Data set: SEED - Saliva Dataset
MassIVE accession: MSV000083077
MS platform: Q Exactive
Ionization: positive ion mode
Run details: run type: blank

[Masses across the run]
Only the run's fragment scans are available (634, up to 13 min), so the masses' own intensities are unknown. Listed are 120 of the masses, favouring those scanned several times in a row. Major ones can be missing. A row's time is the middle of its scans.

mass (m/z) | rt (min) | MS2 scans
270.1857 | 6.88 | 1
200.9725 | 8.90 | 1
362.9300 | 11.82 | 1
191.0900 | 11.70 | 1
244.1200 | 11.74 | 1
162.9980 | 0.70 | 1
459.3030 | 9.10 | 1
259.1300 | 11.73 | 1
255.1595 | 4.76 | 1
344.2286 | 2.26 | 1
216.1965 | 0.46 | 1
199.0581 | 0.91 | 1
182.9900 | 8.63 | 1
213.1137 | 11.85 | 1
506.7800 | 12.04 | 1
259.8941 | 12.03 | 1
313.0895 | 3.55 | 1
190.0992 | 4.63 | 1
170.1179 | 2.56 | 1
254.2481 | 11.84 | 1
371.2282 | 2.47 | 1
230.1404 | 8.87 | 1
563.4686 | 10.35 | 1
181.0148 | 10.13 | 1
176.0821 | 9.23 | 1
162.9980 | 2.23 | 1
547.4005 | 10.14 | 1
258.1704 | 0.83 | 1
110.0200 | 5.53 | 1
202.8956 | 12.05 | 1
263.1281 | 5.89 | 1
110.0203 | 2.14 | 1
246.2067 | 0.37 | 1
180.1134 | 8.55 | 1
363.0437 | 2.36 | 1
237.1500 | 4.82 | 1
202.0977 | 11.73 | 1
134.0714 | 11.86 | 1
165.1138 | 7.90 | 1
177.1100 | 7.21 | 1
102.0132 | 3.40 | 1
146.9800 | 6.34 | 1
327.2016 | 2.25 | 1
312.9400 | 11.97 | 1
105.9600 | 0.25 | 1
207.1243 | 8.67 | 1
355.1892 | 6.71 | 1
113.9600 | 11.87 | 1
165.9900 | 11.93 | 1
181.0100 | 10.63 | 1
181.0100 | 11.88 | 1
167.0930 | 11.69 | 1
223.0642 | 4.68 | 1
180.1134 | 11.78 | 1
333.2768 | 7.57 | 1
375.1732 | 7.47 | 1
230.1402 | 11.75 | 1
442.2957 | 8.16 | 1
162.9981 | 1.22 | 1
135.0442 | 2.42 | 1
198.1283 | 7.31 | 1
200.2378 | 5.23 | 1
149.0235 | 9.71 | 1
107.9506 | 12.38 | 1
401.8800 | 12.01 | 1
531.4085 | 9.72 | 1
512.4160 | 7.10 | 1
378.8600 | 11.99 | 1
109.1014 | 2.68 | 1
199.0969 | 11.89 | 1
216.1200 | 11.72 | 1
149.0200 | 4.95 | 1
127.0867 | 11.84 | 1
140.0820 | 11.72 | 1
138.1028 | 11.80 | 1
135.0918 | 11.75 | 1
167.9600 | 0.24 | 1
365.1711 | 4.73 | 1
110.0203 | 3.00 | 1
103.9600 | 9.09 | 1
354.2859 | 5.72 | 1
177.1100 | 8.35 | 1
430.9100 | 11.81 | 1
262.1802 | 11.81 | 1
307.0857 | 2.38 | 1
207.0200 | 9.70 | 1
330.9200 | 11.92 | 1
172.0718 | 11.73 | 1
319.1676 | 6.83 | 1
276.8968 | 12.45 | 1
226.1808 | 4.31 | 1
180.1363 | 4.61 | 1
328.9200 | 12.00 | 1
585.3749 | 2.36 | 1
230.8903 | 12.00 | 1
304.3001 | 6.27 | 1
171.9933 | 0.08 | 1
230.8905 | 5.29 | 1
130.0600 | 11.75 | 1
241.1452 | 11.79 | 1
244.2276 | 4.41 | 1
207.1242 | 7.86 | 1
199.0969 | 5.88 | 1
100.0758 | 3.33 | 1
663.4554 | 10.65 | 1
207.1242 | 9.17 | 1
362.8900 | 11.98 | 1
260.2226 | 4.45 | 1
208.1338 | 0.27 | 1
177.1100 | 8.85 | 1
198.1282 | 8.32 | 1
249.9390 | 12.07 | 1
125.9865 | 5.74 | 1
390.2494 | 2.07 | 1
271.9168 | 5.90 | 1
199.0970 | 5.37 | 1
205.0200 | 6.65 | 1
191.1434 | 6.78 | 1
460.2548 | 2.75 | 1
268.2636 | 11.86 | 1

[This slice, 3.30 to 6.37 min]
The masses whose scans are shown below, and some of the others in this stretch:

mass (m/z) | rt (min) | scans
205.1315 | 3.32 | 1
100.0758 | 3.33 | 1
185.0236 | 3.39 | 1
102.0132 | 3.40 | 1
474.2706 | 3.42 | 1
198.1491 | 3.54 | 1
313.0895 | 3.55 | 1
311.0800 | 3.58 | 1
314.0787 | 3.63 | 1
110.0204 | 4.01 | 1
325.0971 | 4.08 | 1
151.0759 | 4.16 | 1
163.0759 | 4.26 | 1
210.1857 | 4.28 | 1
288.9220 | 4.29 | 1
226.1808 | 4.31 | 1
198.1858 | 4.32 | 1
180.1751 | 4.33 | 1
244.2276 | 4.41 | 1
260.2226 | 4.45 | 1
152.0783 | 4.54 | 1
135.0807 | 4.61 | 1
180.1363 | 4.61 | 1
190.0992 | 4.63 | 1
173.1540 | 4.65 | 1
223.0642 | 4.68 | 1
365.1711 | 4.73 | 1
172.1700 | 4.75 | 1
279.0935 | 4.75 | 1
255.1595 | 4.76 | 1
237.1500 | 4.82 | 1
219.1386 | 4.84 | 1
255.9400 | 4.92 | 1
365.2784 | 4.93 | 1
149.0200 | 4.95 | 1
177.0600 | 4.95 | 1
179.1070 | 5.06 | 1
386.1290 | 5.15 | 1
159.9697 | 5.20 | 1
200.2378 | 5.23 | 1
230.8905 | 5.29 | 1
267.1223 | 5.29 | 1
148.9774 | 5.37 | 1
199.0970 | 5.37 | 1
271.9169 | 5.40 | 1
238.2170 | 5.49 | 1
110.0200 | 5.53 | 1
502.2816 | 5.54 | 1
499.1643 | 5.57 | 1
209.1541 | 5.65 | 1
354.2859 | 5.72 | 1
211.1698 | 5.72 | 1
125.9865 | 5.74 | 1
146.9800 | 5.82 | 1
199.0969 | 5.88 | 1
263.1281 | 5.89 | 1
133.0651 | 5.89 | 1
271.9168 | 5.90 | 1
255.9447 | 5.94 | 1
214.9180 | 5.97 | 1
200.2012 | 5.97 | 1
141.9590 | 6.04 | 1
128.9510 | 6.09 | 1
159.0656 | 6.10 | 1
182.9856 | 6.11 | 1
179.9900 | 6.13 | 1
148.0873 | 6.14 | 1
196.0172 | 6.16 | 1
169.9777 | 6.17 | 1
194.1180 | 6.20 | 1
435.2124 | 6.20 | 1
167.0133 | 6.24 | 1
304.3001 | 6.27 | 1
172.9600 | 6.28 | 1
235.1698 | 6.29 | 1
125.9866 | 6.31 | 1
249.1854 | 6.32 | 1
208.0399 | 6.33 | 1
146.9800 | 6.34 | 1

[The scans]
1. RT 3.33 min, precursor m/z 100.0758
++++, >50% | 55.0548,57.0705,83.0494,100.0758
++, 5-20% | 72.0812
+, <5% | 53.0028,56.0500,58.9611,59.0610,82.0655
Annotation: Composition C5H10NO+; not identified further. Estimated probability 1.00.
Assigned peaks:
- 100.0758: C5H10NO+ (precursor)
- 83.0494: C5H7O+ loss of NH3
- 72.0812: C4H10N+ loss of CO
- 57.0705: C4H9+ loss of HNCO
- 56.0500: C3H6N+ loss of C2H4O
- 55.0548: C4H7+ loss of CH3NO

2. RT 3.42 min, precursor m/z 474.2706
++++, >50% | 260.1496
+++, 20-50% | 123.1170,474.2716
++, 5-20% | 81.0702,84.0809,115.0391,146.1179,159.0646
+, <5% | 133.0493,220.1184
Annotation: Composition C23H40NO9+; not identified further. Estimated probability 0.94. Class: Carboxylic acids and derivatives.
Assigned peaks:
- 474.2716: C23H40NO9+ (precursor)
- 260.1496: C12H22NO5+
- 159.0646: C7H11O4+
- 146.1179: C7H16NO2+
- 123.1170: C9H15+
- 115.0391: C5H7O3+
- 84.0809: C5H10N+
- 81.0702: C6H9+

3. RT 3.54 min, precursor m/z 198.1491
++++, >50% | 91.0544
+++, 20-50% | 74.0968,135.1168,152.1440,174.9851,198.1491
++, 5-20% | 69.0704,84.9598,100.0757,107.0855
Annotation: Composition C11H20NO2+; not identified further. Estimated probability 0.99.
Assigned peaks:
- 198.1491: C11H20NO2+ (precursor)
- 152.1440: C10H18N+ loss of CH2O2
- 135.1168: C10H15+ loss of CH5NO2
- 107.0855: C8H11+ loss of C3H9NO2
- 100.0757: C5H10NO+ loss of C6H10O
- 91.0544: C7H7+
- 74.0968: C4H12N+
- 69.0704: C5H9+

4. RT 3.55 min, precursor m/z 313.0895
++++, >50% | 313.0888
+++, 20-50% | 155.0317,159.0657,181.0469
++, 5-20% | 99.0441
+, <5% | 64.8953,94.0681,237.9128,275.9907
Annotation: Likely formula C12H18O8 ([M+Na]+, ion C12H18NaO8+). Estimated probability 0.99.
Structure candidates for C12H18O8 [M+Na]+, most likely first:
- 0.17 COC(=O)CCC(=O)OCCOC(=O)CCC(=O)OC
- 0.11 2-(2-acetyloxypropanoyloxy)ethyl 2-acetyloxypropanoate, CC(=O)OC(C)C(=O)OCCOC(=O)C(C)OC(C)=O
- 0.10 2,3-diacetyloxypropyl 2-acetyloxypropanoate, CC(=O)OCC(COC(=O)C(C)OC(C)=O)OC(C)=O
- 0.09 2-(3-acetyloxypropanoyloxy)ethyl 3-acetyloxypropanoate, CC(=O)OCCC(=O)OCCOC(=O)CCOC(C)=O
- 0.53 not listed
Assigned peaks:
- 313.0888: C12H18NaO8+ (precursor)
- 181.0469: C7H10NaO4+
- 159.0657: C7H11O4+
- 155.0317: C5H8NaO4+
- 99.0441: C5H7O2+

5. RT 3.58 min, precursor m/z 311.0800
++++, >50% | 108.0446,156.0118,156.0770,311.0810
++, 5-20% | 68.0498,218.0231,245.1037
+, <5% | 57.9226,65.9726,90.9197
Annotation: Sulfadimethoxine, C12H14N4O4S, [M+H]+, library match (level 2). SMILES COc1cc(NS(=O)(=O)c2ccc(N)cc2)nc(OC)n1. Class: Benzene and substituted derivatives.
Assigned peaks:
- 311.0810: C12H15N4O4S+ (precursor)
- 245.1037: C12H13N4O2+ loss of H2O2S
- 218.0231: C6H8N3O4S+ loss of C6H7N
- 156.0770: C6H10N3O2+
- 156.0118: C6H6NO2S+
- 108.0446: C6H6NO+

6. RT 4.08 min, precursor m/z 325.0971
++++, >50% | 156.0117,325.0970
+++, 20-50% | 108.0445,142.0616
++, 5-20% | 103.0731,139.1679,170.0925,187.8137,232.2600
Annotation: Likely formula C13H16N4O4S ([M+H]+, ion C13H17N4O4S+). Estimated probability 0.96. Class: Benzene and substituted derivatives.
Structure candidates for C13H16N4O4S [M+H]+, most likely first:
- 0.09 CCOc1nc(NS(=O)(=O)c2ccc(N)cc2)cc(OC)n1 (in silico)
- 0.05 CCOc1cc(NS(=O)(=O)c2ccc(N)cc2)nc(OC)n1 (in silico)
- 0.03 CCOc1cc(OC)nc(NS(=O)(=O)c2ccc(N)cc2)n1 (in silico)
- 0.83 not listed
Assigned peaks:
- 325.0970: C13H17N4O4S+ (precursor)
- 170.0925: C7H12N3O2+
- 156.0117: C6H6NO2S+
- 142.0616: C5H8N3O2+
- 108.0445: C6H6NO+

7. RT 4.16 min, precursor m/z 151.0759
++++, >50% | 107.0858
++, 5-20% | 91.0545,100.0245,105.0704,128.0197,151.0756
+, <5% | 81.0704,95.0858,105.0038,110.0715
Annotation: Likely formula C9H10O2 ([M+H]+, ion C9H11O2+). Estimated probability 0.95. Class: Benzene and substituted derivatives.
Structure candidates for C9H10O2 [M+H]+, most likely first:
- 0.22 3,4-Dimethylbenzoic acid, Cc1ccc(C(=O)O)cc1C
- 0.09 Hydrocinnamic acid, O=C(O)CCc1ccccc1
- 0.08 3,5-dimethylbenzoic acid, Cc1cc(C)cc(C(=O)O)c1
- 0.07 2,3-dimethylbenzoic acid, Cc1cccc(C(=O)O)c1C
- 0.05 2,4-dimethylbenzoic acid, Cc1ccc(C(=O)O)c(C)c1
- 0.49 not listed
Assigned peaks:
- 151.0756: C9H11O2+ (precursor)
- 107.0858: C8H11+ loss of CO2
- 105.0704: C8H9+ loss of CH2O2
- 95.0858: C7H11+ loss of C2O2
- 91.0545: C7H7+ loss of C2H4O2

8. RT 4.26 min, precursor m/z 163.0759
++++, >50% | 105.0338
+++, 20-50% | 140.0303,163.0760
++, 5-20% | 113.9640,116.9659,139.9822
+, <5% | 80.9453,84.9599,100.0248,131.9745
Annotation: Composition C10H11O2+; not identified further. Estimated probability 0.94.
Structure candidates, most likely first:
- 0.05 3-hydroxypropyl benzoate, O=C(OCCCO)c1ccccc1 as [M+H-H2O]+
- 0.05 Benzoylacetone, CC(=O)CC(=O)c1ccccc1 as [M+H]+
- 0.04 Allyl benzoate, C=CCOC(=O)c1ccccc1 as [M+H]+
- 0.86 not listed
Assigned peaks:
- 163.0760: C10H11O2+ (precursor)
- 105.0338: C7H5O+ loss of C3H6O

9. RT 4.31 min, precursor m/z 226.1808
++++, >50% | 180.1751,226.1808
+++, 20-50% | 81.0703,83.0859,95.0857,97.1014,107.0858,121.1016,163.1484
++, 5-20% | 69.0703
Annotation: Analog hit: FA 13:1;O2 | [M+H-H2O]+ | delta -0.9840 | +HN -O. Ion formula C13H24NO2+. Reads as O replaced by NH (such as acid to amide). Treat the relationship as a lead only.
Assigned peaks:
- 226.1808: C13H24NO2+ (precursor)
- 180.1751: C12H22N+ loss of CH2O2
- 163.1484: C12H19+ loss of CH5NO2
- 121.1016: C9H13+
- 107.0858: C8H11+
- 97.1014: C7H13+
- 95.0857: C7H11+
- 83.0859: C6H11+
- 81.0703: C6H9+
- 69.0703: C5H9+

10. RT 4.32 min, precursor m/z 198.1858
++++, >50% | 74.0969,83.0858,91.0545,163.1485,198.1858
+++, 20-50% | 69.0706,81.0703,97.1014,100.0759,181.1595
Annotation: Composition C12H24NO+; not identified further. Estimated probability 1.00. Class: Fatty Acyls.
Assigned peaks:
- 198.1858: C12H24NO+ (precursor)
- 181.1595: C12H21O+ loss of NH3
- 163.1485: C12H19+ loss of H2O + NH3
- 100.0759: C5H10NO+ loss of C7H14
- 97.1014: C7H13+
- 91.0545: C7H7+
- 83.0858: C6H11+
- 81.0703: C6H9+
- 74.0969: C4H12N+
- 69.0706: C5H9+

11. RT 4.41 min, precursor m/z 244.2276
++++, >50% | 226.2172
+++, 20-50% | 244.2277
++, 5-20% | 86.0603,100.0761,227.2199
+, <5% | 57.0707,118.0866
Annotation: Likely formula C14H29NO2 ([M+H]+, ion C14H30NO2+). Estimated probability 0.95.
Assigned peaks:
- 244.2277: C14H30NO2+ (precursor)
- 226.2172: C14H28NO+ loss of H2O
- 100.0761: C5H10NO+
- 86.0603: C4H8NO+

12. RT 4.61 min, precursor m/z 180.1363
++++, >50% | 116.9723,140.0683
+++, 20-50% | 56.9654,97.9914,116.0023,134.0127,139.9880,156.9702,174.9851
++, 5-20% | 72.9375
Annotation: Composition C9H19NNaO+; not identified further. This ion alone may not settle the call. Much of the strong signal is not assigned to this ion.

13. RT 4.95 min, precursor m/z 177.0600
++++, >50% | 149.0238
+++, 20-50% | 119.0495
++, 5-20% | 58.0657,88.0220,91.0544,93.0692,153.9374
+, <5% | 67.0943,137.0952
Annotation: No formula scored well. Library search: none.

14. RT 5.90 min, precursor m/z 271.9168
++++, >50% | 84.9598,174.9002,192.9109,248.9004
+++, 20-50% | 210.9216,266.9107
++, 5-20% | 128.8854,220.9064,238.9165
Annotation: Reads as inorganic or metal-containing ion. Estimated probability 0.80.

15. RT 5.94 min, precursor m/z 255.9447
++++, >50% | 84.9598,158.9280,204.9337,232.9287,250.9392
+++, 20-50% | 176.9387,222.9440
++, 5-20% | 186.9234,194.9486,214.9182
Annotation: Reads as inorganic or metal-containing ion. Estimated probability 0.80.

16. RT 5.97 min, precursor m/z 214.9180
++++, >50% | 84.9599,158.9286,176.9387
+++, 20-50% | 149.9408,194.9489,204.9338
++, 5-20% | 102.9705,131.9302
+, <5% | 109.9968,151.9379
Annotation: Reads as inorganic or metal-containing ion. Estimated probability 0.80.

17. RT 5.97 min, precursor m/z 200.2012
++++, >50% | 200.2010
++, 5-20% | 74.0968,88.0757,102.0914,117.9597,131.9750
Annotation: Likely formula C12H25NO ([M+H]+, ion C12H26NO+). Estimated probability 0.92.
Structure candidates for C12H25NO [M+H]+, most likely first:
- 0.37 Dodecanamide, CCCCCCCCCCCC(N)=O
- 0.04 N-decylacetamide, CCCCCCCCCCNC(C)=O
- 0.03 N,N-Dimethyldecanamide, CCCCCCCCCC(=O)N(C)C
- 0.56 not listed
Assigned peaks:
- 200.2010: C12H26NO+ (precursor)
- 102.0914: C5H12NO+ loss of C7H14
- 88.0757: C4H10NO+
- 74.0968: C4H12N+

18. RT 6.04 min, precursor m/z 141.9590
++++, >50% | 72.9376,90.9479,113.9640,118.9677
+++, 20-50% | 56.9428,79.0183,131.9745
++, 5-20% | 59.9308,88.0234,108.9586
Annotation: Reads as inorganic or metal-containing ion. Estimated probability 0.80.

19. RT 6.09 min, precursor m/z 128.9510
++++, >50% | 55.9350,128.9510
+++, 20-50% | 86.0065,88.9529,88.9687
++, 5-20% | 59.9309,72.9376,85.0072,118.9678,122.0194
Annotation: Reads as inorganic or metal-containing ion. Estimated probability 0.80.

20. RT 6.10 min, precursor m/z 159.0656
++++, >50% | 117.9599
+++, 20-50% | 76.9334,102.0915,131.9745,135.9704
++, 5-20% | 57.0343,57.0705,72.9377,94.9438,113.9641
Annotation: Tentative composition C7H11O4+. This scan alone may not settle the call. Much of the strong signal is not assigned to this ion.

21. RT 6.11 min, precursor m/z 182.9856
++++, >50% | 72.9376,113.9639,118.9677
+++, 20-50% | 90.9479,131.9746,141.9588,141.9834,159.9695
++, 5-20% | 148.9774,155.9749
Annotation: Reads as inorganic or metal-containing ion. Estimated probability 0.80.

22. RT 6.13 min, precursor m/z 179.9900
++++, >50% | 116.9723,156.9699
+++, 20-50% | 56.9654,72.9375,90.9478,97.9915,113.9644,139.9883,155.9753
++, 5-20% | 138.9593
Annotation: Reads as inorganic or metal-containing ion. Estimated probability 0.80.

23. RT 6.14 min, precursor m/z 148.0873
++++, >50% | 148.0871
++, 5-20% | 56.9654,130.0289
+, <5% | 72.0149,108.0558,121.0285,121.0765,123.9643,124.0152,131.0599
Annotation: Composition C8H10N3+; not identified further. This scan alone may not settle the call.

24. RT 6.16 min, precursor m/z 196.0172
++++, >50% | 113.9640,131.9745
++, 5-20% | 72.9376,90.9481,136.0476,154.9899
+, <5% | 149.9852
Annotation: Reads as inorganic or metal-containing ion. Estimated probability 0.80.

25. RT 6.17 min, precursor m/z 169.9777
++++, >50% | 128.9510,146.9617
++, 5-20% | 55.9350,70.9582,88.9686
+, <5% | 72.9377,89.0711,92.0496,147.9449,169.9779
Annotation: Reads as inorganic or metal-containing ion. Estimated probability 0.80.

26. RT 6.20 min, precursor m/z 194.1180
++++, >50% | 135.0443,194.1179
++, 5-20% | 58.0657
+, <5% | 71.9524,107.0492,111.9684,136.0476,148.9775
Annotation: [M]+ of C11H16NO2; best candidate, uncertain: (4-carboxyphenyl)methyl-trimethylazanium, C[N+](C)(C)Cc1ccc(C(=O)O)cc1. Estimated probability 0.58.
Structure candidates for C11H16NO2 [M]+, most likely first:
- 0.58 (4-carboxyphenyl)methyl-trimethylazanium, C[N+](C)(C)Cc1ccc(C(=O)O)cc1
- 0.06 (3-carboxyphenyl)methyl-trimethylazanium, C[N+](C)(C)Cc1cccc(C(=O)O)c1
- 0.36 not listed
Assigned peaks:
- 194.1179: C11H16NO2+ (precursor)
- 135.0443: C8H7O2+ loss of C3H9N
- 107.0492: C7H7O+ loss of C4H9NO
- 58.0657: C3H8N+

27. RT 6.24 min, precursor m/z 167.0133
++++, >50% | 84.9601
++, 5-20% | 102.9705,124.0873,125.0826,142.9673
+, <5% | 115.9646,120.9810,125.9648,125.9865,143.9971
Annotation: Reads as inorganic or metal-containing ion. Estimated probability 0.80.

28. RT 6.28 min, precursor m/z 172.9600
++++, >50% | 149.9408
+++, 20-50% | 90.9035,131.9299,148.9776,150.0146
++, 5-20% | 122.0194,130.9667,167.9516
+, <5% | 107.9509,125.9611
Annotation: Reads as inorganic or metal-containing ion. Estimated probability 0.80.

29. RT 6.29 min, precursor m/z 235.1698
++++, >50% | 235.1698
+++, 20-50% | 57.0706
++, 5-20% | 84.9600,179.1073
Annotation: Tentatively 3,5-Ditert-butyl-4-hydroxybenzaldehyde, CC(C)(C)c1cc(C=O)cc(C(C)(C)C)c1O or a related isomer (C15H22O2, [M+H]+). Estimated probability 0.52.
Structure candidates for C15H22O2 [M+H]+, most likely first:
- 0.48 3,5-Ditert-butyl-4-hydroxybenzaldehyde, CC(C)(C)c1cc(C=O)cc(C(C)(C)C)c1O
- 0.15 3,5-Di-tert-butylsalicylaldehyde, CC(C)(C)c1cc(C=O)c(O)c(C(C)(C)C)c1
- 0.04 2,4-ditert-butyl-3-hydroxybenzaldehyde, CC(C)(C)c1ccc(C=O)c(C(C)(C)C)c1O
- 0.33 not listed
Assigned peaks:
- 235.1698: C15H23O2+ (precursor)
- 179.1073: C11H15O2+ loss of C4H8
- 57.0706: C4H9+

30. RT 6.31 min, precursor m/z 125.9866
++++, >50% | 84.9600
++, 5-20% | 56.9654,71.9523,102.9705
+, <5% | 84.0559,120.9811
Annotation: Probably not a sample metabolite as such: calcium adduct ion, CaC3H4NO2+. Estimated probability 0.65.

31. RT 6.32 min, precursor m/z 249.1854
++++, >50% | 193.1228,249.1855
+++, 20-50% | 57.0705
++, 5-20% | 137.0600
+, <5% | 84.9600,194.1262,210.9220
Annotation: Likely 3',5'-Bis(tert-butyl)-4'-hydroxyacetophenone, CC(=O)c1cc(C(C)(C)C)c(O)c(C(C)(C)C)c1 (C16H24O2, [M+H]+). Estimated probability 0.75.
Structure candidates for C16H24O2 [M+H]+, most likely first:
- 0.75 3',5'-Bis(tert-butyl)-4'-hydroxyacetophenone, CC(=O)c1cc(C(C)(C)C)c(O)c(C(C)(C)C)c1
- 0.03 1-(3,5-ditert-butyl-2-hydroxyphenyl)ethanone, CC(=O)c1cc(C(C)(C)C)cc(C(C)(C)C)c1O
- 0.03 7-tert-butyl-2,2,8-trimethyl-3,4-dihydrochromen-6-ol, Cc1c2c(cc(O)c1C(C)(C)C)CCC(C)(C)O2
- 0.19 not listed
Assigned peaks:
- 249.1855: C16H25O2+ (precursor)
- 193.1228: C12H17O2+ loss of C4H8
- 137.0600: C8H9O2+
- 57.0705: C4H9+

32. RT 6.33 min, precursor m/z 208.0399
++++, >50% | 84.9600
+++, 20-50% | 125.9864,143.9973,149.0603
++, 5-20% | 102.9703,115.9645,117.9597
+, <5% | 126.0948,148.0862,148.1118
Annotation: Reads as inorganic or metal-containing ion. Estimated probability 0.80.

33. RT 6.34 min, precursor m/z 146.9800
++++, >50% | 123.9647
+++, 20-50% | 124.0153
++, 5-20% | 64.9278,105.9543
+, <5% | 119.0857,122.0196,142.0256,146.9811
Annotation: Reads as inorganic or metal-containing ion. This scan alone may not settle the call. Estimated probability 0.59.

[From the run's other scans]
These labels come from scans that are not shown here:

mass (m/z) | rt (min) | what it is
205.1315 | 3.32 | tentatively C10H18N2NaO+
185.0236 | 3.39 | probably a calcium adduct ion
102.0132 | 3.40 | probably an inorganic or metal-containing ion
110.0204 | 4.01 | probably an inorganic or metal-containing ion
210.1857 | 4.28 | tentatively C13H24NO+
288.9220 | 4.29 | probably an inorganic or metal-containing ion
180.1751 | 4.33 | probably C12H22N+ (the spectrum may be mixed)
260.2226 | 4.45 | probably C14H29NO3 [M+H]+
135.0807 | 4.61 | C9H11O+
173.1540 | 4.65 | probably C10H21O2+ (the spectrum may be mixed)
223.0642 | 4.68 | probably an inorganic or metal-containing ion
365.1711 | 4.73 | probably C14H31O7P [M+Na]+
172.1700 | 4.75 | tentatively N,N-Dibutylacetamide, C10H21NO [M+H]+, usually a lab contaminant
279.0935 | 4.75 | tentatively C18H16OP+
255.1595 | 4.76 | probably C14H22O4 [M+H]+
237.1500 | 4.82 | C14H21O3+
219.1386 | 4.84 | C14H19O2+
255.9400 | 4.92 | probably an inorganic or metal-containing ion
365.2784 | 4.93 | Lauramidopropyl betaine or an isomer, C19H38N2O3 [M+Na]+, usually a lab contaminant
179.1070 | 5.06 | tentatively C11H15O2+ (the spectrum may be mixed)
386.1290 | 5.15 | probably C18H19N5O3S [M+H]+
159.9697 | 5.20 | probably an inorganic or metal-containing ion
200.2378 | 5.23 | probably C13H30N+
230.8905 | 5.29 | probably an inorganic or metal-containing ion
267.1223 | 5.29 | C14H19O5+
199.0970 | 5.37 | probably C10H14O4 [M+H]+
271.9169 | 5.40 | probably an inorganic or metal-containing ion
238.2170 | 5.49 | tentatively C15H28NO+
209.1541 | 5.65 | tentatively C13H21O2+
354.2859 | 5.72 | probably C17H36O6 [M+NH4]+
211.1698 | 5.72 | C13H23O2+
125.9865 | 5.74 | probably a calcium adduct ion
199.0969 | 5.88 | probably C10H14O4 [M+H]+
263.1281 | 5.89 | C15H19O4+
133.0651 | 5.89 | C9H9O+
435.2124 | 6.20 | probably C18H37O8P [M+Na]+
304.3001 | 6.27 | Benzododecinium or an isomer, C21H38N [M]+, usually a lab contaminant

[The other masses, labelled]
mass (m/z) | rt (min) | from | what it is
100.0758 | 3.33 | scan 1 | C5H10NO+
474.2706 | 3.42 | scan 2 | C23H40NO9+
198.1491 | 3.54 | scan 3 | C11H20NO2+
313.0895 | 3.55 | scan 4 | probably C12H18O8 [M+Na]+
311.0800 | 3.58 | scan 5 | putatively Sulfadimethoxine, C12H14N4O4S [M+H]+, often an added standard
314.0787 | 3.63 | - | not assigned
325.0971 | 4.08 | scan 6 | probably C13H16N4O4S [M+H]+
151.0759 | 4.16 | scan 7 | probably C9H10O2 [M+H]+
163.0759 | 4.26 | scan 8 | C10H11O2+
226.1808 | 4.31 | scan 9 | C13H24NO2+
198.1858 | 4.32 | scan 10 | C12H24NO+
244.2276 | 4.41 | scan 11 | probably C14H29NO2 [M+H]+
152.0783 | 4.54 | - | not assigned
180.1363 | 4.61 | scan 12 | probably C9H19NNaO+ (the spectrum may be mixed)
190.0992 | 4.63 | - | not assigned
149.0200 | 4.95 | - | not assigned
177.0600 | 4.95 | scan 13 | not assigned
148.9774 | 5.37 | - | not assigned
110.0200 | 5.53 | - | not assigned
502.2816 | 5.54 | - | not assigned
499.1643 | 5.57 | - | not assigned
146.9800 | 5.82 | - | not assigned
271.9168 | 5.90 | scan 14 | probably an inorganic or metal-containing ion
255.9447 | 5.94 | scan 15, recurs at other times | probably an inorganic or metal-containing ion (perhaps background, or a peak's tail)
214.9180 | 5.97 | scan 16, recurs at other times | probably an inorganic or metal-containing ion (perhaps background, or a peak's tail)
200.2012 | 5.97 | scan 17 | probably C12H25NO [M+H]+
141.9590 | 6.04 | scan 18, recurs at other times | probably an inorganic or metal-containing ion (perhaps background, or a peak's tail)
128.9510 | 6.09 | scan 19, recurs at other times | probably an inorganic or metal-containing ion (perhaps background, or a peak's tail)
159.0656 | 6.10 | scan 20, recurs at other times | tentatively C7H11O4+ (the spectrum may be mixed) (perhaps background, or a peak's tail)
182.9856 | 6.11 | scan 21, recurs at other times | probably an inorganic or metal-containing ion (perhaps background, or a peak's tail)
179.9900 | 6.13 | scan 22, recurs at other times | probably an inorganic or metal-containing ion (perhaps background, or a peak's tail)
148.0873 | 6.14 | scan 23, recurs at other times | probably C8H10N3+ (perhaps background, or a peak's tail)
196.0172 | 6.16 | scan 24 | probably an inorganic or metal-containing ion
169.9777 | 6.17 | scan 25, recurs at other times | probably an inorganic or metal-containing ion (perhaps background, or a peak's tail)
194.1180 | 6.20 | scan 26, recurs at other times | tentatively (4-carboxyphenyl)methyl-trimethylazanium, C11H16NO2 [M]+, usually a lab contaminant (perhaps background, or a peak's tail)
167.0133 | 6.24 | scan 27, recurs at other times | probably an inorganic or metal-containing ion (perhaps background, or a peak's tail)
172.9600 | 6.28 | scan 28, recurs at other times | probably an inorganic or metal-containing ion (perhaps background, or a peak's tail)
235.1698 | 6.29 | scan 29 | tentatively 3,5-Ditert-butyl-4-hydroxybenzaldehyde or an isomer, C15H22O2 [M+H]+, usually a lab contaminant
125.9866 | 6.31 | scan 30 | probably a calcium adduct ion
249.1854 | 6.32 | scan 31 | likely 3',5'-Bis(tert-butyl)-4'-hydroxyacetophenone, C16H24O2 [M+H]+, usually a lab contaminant
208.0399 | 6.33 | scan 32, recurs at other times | probably an inorganic or metal-containing ion (perhaps background, or a peak's tail)
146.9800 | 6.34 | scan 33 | probably an inorganic or metal-containing ion